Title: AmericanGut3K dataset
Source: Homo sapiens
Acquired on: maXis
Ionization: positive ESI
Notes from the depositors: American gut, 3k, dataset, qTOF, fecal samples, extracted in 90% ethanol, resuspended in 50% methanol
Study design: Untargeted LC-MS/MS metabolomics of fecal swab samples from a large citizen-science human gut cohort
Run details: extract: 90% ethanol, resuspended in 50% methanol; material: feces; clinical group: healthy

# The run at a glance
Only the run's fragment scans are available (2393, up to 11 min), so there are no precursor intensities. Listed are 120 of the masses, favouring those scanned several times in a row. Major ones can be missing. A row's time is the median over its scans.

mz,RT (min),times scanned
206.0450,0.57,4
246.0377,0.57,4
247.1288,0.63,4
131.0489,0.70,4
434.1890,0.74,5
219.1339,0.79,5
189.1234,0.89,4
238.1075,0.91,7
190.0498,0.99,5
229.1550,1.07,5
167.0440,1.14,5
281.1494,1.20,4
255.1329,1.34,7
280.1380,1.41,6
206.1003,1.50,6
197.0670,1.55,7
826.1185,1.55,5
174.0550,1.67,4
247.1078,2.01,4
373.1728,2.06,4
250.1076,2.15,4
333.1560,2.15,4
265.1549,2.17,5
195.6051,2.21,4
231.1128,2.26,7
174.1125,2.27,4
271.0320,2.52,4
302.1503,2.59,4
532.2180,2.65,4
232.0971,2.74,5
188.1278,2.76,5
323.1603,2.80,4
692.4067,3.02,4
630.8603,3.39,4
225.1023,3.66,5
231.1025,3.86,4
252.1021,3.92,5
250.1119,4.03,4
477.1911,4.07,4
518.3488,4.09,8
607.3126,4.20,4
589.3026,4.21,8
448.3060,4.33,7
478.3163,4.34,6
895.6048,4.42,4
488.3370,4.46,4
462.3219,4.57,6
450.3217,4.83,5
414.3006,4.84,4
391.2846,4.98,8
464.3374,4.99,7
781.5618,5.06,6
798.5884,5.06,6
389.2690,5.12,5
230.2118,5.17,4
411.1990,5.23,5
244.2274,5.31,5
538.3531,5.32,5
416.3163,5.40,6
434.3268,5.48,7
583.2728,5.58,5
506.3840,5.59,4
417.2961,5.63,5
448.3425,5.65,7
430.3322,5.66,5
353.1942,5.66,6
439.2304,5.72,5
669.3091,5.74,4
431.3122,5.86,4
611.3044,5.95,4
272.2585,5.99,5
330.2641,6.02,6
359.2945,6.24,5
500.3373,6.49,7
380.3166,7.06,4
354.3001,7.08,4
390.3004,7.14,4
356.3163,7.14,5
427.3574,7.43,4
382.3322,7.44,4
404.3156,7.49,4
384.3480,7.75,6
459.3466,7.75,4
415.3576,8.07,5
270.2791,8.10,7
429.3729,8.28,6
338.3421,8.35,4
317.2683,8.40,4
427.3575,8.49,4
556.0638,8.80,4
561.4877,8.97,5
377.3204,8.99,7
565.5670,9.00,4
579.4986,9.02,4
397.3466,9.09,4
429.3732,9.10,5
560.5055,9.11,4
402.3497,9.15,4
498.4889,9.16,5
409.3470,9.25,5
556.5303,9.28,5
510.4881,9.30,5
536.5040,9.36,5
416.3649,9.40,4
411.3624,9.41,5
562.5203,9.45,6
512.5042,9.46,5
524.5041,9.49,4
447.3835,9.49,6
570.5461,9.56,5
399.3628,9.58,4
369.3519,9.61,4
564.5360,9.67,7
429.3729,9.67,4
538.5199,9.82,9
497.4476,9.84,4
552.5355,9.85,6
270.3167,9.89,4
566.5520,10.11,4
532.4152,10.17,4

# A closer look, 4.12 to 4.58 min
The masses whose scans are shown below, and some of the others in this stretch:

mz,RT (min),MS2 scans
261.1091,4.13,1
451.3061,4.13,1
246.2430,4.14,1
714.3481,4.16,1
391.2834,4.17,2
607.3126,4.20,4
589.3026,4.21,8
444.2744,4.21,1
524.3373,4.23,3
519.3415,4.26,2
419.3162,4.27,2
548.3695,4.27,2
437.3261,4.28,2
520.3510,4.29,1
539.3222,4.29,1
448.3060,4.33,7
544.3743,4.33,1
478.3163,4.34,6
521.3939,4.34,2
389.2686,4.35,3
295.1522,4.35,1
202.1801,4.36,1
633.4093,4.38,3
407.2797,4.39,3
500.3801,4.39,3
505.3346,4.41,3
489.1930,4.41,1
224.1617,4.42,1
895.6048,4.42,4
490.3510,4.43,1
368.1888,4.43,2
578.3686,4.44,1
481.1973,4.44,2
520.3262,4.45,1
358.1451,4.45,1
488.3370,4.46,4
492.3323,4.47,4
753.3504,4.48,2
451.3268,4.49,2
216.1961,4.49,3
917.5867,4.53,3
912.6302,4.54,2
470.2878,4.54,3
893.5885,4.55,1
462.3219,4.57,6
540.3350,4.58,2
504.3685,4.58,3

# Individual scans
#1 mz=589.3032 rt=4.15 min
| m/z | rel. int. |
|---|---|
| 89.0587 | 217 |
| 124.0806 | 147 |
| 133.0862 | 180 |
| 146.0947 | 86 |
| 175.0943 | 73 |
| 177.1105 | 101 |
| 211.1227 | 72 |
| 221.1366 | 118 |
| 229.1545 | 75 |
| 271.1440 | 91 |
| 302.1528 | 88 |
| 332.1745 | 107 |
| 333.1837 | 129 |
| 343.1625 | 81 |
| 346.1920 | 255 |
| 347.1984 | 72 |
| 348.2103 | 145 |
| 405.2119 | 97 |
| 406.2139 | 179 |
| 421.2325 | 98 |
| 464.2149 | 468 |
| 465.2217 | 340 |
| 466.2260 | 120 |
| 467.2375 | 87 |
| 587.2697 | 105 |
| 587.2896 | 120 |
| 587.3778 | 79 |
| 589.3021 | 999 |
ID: Tentative composition C33H41N4O6+. This scan alone may not settle the call. Confidence 0.86.

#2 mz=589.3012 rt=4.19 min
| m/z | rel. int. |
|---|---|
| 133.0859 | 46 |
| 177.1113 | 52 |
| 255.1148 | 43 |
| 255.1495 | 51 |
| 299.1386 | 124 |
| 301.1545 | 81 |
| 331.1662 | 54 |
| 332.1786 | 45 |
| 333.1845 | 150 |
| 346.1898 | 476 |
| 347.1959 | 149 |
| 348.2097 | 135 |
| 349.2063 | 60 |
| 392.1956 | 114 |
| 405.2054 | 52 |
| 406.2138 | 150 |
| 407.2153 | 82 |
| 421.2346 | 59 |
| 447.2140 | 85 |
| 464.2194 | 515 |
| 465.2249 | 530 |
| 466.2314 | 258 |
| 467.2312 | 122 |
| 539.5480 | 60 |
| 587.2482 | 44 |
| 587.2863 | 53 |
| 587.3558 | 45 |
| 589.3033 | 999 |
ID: C33H41N4O6+; most likely C33H40N4O6 as [M+H]+. No structure assigned. Confidence 0.83. Likely class: Tetrapyrroles and derivatives.
Chance of each structure for C33H40N4O6 [M+H]+: CC=C1C(=CC2=NC(=Cc3[nH]c(CC4NC(=O)C(CC)=C4C)c(C)c3CCC(=O)O)C(CCC(=O)O)=C2C)NC(=O)C1C (in silico) (0.13) | something else (0.87)

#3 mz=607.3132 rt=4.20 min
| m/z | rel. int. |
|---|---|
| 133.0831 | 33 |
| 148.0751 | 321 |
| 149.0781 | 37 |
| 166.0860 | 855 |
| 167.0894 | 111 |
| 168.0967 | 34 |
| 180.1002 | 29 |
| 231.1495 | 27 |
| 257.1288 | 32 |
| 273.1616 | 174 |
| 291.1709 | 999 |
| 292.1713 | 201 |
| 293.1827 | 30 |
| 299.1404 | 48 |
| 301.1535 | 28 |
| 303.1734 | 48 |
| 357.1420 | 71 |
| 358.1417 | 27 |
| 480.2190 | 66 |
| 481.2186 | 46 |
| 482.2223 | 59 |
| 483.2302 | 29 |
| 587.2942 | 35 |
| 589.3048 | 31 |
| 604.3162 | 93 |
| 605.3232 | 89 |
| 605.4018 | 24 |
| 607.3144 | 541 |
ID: Tentative composition C33H43N4O7+.

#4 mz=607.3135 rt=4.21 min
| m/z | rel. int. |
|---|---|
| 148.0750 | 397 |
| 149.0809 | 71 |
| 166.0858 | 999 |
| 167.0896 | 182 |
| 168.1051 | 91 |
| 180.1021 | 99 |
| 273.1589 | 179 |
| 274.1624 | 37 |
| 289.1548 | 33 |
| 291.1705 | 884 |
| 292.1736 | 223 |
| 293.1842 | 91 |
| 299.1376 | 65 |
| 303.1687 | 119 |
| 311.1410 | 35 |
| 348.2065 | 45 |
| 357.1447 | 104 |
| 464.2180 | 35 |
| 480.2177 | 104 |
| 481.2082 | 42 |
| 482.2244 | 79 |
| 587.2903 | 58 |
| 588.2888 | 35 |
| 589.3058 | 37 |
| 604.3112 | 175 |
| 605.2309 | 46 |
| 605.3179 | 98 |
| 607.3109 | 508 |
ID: C33H43N4O7+; most likely C33H42N4O7 as [M+H]+. No structure assigned. Confidence 0.74.

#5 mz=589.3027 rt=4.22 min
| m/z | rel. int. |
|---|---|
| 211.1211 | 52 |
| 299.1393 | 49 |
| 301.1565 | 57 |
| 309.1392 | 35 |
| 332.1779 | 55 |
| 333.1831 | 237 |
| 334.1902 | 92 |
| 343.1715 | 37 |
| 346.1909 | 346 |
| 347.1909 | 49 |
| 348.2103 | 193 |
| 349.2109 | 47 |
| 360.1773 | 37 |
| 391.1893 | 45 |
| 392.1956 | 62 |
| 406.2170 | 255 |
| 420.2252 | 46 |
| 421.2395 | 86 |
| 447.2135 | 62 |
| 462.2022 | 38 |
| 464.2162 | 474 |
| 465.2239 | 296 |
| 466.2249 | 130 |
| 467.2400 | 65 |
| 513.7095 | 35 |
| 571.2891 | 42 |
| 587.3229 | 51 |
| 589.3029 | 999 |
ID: C33H41N4O6+; most likely C33H40N4O6 as [M+H]+. No structure assigned. Confidence 0.73.
Chance of each structure for C33H40N4O6 [M+H]+: CC=C1C(=CC2=NC(=Cc3[nH]c(CC4NC(=O)C(CC)=C4C)c(C)c3CCC(=O)O)C(CCC(=O)O)=C2C)NC(=O)C1C (in silico) (0.10) | something else (0.90)

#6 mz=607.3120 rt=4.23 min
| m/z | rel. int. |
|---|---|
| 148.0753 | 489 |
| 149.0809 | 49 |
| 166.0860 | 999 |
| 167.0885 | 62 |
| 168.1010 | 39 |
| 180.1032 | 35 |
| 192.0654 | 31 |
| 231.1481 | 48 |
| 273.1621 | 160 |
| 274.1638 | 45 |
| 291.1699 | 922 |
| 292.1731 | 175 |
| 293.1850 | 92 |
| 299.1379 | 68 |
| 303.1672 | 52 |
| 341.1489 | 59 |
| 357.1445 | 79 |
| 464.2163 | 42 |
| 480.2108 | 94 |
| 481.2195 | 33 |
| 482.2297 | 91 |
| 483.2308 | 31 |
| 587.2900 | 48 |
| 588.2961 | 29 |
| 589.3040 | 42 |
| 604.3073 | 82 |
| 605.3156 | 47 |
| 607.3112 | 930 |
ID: C33H43N4O7+; most likely C33H42N4O7 as [M+H]+. No structure assigned. Confidence 0.75.

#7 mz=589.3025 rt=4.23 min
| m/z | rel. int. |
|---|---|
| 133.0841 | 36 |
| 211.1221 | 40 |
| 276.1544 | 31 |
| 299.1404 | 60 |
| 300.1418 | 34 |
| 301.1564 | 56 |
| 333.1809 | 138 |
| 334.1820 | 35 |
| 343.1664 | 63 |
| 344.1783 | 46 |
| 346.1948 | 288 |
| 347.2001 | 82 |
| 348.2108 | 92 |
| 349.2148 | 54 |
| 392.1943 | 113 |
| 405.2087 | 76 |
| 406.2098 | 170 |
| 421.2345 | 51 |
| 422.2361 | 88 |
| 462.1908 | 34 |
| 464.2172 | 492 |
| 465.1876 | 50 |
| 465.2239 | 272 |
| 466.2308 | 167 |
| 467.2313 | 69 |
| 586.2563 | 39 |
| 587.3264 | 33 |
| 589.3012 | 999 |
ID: C33H41N4O6+; most likely C33H40N4O6 as [M+H]+. No structure assigned. Confidence 0.72.
Chance of each structure for C33H40N4O6 [M+H]+: CC=C1C(=CC2=NC(=Cc3[nH]c(CC4NC(=O)C(CC)=C4C)c(C)c3CCC(=O)O)C(CCC(=O)O)=C2C)NC(=O)C1C (in silico) (0.10) | something else (0.90)

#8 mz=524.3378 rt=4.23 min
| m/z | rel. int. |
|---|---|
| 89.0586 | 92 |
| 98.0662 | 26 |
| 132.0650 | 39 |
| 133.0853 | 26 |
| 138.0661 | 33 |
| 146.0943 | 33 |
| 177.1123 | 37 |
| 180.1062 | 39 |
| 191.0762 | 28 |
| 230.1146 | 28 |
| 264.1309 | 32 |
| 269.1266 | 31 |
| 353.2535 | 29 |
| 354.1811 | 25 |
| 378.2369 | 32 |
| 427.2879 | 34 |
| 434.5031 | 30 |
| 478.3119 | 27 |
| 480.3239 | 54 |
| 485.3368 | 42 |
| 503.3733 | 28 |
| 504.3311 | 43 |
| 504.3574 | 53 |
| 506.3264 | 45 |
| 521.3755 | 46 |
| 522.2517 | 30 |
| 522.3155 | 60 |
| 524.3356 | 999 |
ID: Mass differences fit H2O to 506.3264, HF to 504.3311. Small ions: 138.0661 C6H8N3O+, 133.0853 C6H13O3+, 132.0650 C5H10NO3+. Possible markers: 133.0853 (polyethylene glycol unit). Formula: undetermined. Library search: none.

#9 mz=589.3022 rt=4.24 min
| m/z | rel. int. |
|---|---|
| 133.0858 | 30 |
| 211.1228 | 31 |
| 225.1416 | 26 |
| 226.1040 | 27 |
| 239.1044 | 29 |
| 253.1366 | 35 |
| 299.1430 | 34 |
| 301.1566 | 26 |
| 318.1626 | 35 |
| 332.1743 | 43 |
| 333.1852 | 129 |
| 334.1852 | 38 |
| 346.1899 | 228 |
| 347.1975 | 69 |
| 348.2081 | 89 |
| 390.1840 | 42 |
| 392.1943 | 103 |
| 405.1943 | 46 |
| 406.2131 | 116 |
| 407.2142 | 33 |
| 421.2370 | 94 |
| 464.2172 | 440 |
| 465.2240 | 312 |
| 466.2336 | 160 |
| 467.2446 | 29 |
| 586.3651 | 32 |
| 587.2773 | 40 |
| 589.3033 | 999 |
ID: C33H41N4O6+; most likely C33H40N4O6 as [M+H]+. No structure assigned. Confidence 0.82.
Chance of each structure for C33H40N4O6 [M+H]+: CC=C1C(=CC2=NC(=Cc3[nH]c(CC4NC(=O)C(CC)=C4C)c(C)c3CCC(=O)O)C(CCC(=O)O)=C2C)NC(=O)C1C (in silico) (0.13) | something else (0.87)

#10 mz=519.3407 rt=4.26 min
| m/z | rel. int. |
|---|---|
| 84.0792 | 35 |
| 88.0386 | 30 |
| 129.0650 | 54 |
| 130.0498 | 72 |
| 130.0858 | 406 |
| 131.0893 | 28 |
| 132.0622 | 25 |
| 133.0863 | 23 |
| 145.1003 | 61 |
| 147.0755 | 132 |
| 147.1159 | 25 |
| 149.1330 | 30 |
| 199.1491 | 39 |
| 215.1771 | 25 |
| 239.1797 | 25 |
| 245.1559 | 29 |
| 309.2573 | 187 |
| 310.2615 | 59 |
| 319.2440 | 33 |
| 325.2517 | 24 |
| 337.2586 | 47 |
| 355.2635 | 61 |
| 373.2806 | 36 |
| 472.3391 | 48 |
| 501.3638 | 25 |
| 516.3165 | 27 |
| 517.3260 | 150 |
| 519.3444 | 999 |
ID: Small ions: 130.0858 C6H12NO2+, 130.0498 C5H8NO3+, 129.0650 C5H9N2O2+, 88.0386 C3H6NO2+. Formula: undetermined. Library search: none.

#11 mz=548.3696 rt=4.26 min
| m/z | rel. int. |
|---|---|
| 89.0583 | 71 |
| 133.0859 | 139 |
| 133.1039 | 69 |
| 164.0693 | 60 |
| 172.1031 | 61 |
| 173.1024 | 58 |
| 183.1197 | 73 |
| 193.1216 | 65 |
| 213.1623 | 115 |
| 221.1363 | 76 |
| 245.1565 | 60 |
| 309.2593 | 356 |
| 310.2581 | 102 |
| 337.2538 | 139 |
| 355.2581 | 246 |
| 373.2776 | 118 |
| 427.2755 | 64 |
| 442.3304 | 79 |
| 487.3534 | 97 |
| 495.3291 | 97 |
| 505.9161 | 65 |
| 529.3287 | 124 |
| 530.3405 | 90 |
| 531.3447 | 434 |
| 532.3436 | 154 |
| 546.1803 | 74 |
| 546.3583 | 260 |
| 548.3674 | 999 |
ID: Tentative composition C30H50N3O6+. Another ion of the same compound would help confirm this.

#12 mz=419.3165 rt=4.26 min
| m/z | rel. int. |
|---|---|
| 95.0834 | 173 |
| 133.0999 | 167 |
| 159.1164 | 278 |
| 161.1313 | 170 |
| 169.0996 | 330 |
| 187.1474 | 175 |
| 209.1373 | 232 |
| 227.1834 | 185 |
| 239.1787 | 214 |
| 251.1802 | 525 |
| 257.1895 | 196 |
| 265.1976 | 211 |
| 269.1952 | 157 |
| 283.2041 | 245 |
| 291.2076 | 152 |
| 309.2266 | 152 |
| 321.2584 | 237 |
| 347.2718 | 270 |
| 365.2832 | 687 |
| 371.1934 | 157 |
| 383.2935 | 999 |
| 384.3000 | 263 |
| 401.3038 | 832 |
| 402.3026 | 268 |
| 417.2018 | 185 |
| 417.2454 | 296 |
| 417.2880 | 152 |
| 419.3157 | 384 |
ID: Mass differences fit 2 H2O to 383.2935, 3 H2O to 365.2832. Tentative composition C26H43O4+.

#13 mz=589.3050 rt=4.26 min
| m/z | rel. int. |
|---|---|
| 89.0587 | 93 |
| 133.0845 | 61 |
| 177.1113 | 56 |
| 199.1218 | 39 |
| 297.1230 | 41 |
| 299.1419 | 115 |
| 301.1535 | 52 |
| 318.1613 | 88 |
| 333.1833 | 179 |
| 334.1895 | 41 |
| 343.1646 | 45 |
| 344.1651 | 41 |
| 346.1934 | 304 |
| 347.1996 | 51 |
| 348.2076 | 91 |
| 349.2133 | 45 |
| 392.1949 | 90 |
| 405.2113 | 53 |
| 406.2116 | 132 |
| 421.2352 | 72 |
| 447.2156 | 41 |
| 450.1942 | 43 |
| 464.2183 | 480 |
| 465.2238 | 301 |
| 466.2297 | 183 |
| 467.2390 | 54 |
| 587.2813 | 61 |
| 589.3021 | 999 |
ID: C33H41N4O6+; most likely C33H40N4O6 as [M+H]+. No structure assigned. Confidence 0.73.
Chance of each structure for C33H40N4O6 [M+H]+: CC=C1C(=CC2=NC(=Cc3[nH]c(CC4NC(=O)C(CC)=C4C)c(C)c3CCC(=O)O)C(CCC(=O)O)=C2C)NC(=O)C1C (in silico) (0.10) | something else (0.90)

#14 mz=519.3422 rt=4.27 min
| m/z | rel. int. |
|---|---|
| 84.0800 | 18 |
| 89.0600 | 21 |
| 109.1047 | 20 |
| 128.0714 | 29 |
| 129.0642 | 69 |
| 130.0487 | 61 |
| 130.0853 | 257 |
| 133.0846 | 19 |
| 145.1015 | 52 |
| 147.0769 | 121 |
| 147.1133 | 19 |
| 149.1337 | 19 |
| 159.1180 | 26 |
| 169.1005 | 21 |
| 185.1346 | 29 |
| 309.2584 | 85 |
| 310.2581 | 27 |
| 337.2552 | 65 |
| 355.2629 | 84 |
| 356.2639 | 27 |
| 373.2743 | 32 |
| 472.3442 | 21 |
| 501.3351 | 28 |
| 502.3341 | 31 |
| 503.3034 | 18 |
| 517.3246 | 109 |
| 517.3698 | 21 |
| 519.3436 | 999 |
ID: Tentative composition C29H47N2O6+. Another ion of the same compound would help confirm this. Confidence 0.86.

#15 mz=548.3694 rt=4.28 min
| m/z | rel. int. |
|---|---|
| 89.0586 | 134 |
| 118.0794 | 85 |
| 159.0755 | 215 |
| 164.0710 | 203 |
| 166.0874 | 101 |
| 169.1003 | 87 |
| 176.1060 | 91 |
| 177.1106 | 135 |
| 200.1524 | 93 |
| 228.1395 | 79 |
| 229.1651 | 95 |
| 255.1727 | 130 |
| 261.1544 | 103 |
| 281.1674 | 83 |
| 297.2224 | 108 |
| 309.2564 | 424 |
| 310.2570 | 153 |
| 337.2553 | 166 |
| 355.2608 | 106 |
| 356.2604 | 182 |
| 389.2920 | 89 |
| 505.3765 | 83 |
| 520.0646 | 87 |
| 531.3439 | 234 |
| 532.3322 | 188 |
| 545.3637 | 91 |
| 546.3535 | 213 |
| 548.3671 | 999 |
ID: Tentative composition C30H50N3O6+.

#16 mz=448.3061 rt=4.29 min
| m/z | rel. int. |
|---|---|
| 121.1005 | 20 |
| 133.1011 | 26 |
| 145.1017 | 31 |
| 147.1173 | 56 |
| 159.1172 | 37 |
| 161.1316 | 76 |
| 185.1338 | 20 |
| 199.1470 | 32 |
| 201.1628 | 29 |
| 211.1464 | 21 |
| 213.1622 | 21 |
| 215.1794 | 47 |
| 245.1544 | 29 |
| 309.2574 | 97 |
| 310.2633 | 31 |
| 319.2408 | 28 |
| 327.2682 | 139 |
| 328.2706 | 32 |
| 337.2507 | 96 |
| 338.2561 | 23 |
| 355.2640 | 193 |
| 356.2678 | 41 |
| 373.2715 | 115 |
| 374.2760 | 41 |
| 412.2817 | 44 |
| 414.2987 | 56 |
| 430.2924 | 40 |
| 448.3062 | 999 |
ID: The ion is C26H42NO5+.

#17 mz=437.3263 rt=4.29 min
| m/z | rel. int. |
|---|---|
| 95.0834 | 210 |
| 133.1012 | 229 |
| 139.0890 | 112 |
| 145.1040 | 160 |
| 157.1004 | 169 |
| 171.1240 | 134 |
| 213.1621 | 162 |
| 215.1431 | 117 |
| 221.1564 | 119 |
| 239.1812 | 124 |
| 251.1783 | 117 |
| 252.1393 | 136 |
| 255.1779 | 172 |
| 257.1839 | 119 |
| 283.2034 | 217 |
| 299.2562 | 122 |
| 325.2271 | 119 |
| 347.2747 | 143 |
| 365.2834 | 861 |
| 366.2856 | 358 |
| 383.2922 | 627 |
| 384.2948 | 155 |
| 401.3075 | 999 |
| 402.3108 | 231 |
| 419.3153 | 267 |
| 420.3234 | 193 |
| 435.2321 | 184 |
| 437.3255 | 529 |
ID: Mass differences fit H2O to 419.3153. C26H45O5+; most likely C26H44O5 as [M+H]+. No structure assigned.

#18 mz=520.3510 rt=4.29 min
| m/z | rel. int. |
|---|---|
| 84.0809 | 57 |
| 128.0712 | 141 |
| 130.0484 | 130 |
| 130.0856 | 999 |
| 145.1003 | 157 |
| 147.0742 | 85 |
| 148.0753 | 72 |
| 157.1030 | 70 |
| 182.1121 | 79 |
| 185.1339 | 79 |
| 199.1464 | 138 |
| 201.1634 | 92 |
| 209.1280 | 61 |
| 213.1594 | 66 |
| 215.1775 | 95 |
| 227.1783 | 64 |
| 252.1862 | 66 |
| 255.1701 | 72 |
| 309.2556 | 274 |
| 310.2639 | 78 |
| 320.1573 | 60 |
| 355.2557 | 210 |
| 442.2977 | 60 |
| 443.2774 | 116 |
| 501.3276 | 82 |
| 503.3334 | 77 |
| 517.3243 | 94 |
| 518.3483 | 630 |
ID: Small ions: 130.0856 C6H12NO2+, 84.0809 C5H10N+. Formula: undetermined. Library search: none.

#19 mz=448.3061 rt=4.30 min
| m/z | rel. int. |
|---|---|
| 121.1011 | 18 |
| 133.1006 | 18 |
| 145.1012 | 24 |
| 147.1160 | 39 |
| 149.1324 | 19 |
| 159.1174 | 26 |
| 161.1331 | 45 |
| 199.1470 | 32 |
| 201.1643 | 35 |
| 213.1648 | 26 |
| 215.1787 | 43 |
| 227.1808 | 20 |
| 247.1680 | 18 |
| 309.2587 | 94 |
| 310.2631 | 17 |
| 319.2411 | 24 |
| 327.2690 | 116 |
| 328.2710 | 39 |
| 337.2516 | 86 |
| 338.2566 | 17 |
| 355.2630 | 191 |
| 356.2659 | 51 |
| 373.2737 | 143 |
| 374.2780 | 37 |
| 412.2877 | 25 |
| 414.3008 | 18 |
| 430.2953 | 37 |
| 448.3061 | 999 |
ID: C26H42NO5+; most likely C26H41NO5 as [M+H]+. No structure assigned. Confidence 0.92. Likely class: Steroids and steroid derivatives.
Chance of each structure for C26H41NO5 [M+H]+: CC(CCC(=O)NCC(=O)O)C1CCC2C3CCC4CC(O)CCC4(C)C3CC(=O)C12C (in silico) (0.12) | something else (0.88)

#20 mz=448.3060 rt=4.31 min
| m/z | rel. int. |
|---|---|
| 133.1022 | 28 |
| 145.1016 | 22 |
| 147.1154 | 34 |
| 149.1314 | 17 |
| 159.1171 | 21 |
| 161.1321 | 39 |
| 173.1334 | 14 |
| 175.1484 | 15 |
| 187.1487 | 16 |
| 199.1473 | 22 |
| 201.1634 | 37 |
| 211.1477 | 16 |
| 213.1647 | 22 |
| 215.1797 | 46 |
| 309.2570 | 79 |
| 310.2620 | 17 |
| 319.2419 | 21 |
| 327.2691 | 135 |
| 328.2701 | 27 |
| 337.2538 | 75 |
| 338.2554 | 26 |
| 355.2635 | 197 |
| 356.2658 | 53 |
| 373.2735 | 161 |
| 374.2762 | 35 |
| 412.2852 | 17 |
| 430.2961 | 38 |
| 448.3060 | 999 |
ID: The ion is C26H42NO5+. Confidence 1.00.

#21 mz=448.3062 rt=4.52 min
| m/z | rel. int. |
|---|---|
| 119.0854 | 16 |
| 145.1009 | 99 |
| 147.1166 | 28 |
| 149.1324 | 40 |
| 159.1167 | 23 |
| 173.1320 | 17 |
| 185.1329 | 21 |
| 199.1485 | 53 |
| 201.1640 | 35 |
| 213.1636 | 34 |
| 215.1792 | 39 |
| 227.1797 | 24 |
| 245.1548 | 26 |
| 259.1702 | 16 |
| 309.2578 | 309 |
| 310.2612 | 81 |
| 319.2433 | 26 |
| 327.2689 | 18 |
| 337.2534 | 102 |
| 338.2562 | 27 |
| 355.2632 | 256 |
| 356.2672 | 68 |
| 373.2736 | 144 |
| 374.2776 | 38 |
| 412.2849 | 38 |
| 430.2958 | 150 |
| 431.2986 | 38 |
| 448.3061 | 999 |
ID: C26H42NO5+; most likely C26H41NO5 as [M+H]+. No structure assigned. Confidence 0.97. Likely class: Steroids and steroid derivatives.
Chance of each structure for C26H41NO5 [M+H]+: CC(CCC(=O)NCC(=O)O)C1CCC2C3CCC4CC(O)CCC4(C)C3CC(=O)C12C (in silico) (0.15) | 7-oxo-glycolithocholate, CC(CCC(=O)NCC(=O)O)C1CCC2C3C(=O)CC4CC(O)CCC4(C)C3CCC12C (0.03) | something else (0.82)

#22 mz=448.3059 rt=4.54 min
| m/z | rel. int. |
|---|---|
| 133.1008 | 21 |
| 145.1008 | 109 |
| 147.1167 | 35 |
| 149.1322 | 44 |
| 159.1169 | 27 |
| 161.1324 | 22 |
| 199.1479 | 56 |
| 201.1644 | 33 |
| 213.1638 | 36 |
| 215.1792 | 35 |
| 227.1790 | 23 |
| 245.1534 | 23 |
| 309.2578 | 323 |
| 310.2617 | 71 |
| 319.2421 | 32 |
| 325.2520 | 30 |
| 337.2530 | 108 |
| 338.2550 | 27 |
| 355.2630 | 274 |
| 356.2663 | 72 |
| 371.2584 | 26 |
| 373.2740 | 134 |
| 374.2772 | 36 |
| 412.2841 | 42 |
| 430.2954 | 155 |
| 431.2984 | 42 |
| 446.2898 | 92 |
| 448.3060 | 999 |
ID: The ion is C26H42NO5+. Confidence 1.00.

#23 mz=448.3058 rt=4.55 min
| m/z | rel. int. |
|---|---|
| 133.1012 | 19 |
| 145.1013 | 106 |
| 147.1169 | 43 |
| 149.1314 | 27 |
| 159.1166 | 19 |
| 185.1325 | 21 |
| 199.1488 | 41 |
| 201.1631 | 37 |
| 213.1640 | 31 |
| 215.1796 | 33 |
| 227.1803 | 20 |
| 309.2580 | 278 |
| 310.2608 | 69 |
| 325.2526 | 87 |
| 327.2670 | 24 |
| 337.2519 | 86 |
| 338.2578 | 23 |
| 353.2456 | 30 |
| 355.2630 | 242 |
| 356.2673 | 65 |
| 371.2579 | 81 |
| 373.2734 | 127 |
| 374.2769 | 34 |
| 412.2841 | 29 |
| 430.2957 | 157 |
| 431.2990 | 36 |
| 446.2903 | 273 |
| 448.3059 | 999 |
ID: The ion is C26H42NO5+. Confidence 0.99.

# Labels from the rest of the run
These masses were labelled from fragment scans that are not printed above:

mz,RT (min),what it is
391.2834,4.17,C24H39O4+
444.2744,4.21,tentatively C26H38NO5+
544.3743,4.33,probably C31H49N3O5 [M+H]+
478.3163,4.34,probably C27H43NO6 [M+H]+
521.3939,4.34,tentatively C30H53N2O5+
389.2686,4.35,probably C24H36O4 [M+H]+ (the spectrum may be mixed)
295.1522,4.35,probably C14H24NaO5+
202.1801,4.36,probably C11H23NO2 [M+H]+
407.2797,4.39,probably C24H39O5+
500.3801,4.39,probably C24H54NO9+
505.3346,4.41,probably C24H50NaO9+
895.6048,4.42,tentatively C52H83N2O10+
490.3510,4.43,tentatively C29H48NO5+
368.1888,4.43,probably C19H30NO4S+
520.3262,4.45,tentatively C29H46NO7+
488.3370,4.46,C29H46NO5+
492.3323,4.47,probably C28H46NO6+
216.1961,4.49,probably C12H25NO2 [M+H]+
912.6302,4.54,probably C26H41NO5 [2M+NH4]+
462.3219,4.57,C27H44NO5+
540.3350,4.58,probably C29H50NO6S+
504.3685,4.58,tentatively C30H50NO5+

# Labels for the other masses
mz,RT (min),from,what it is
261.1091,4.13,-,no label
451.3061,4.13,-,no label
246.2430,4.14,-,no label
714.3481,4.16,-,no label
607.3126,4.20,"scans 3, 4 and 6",probably C33H42N4O7 [M+H]+
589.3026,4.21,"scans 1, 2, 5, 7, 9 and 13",probably C33H40N4O6 [M+H]+
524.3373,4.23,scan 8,no label
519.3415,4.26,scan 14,tentatively C29H47N2O6+
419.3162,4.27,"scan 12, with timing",probably [M+H-H2O]+ of the molecule that gives 437.3261 (C26H44O5)
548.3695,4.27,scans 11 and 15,tentatively C30H50N3O6+
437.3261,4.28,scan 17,probably C26H44O5 [M+H]+
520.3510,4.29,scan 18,no label
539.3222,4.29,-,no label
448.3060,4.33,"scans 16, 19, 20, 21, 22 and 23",probably C26H41NO5 [M+H]+
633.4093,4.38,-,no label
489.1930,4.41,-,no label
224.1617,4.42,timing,probably [M+Na]+ of the molecule that gives 202.1801 (C11H23NO2)
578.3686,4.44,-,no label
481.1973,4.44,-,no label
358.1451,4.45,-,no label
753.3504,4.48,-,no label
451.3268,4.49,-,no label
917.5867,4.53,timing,probably [2M+Na]+ of the molecule that gives 912.6302 (C26H41NO5)
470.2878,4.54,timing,probably [M+Na]+ of the molecule that gives 912.6302 (C26H41NO5)
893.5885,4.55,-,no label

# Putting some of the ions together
- At 4.28 min, 2 masses probably come from one molecule, C26H44O5: 437.3261 [M+H]+ and 419.3162 [M+H-H2O]+.
- At 4.36 min, 2 masses probably come from one molecule, C11H23NO2: 202.1801 [M+H]+ and 224.1617 [M+Na]+.
- At 4.54 min, 3 masses probably come from one molecule, C26H41NO5: 912.6302 [2M+NH4]+, 470.2878 [M+Na]+ and 917.5867 [2M+Na]+.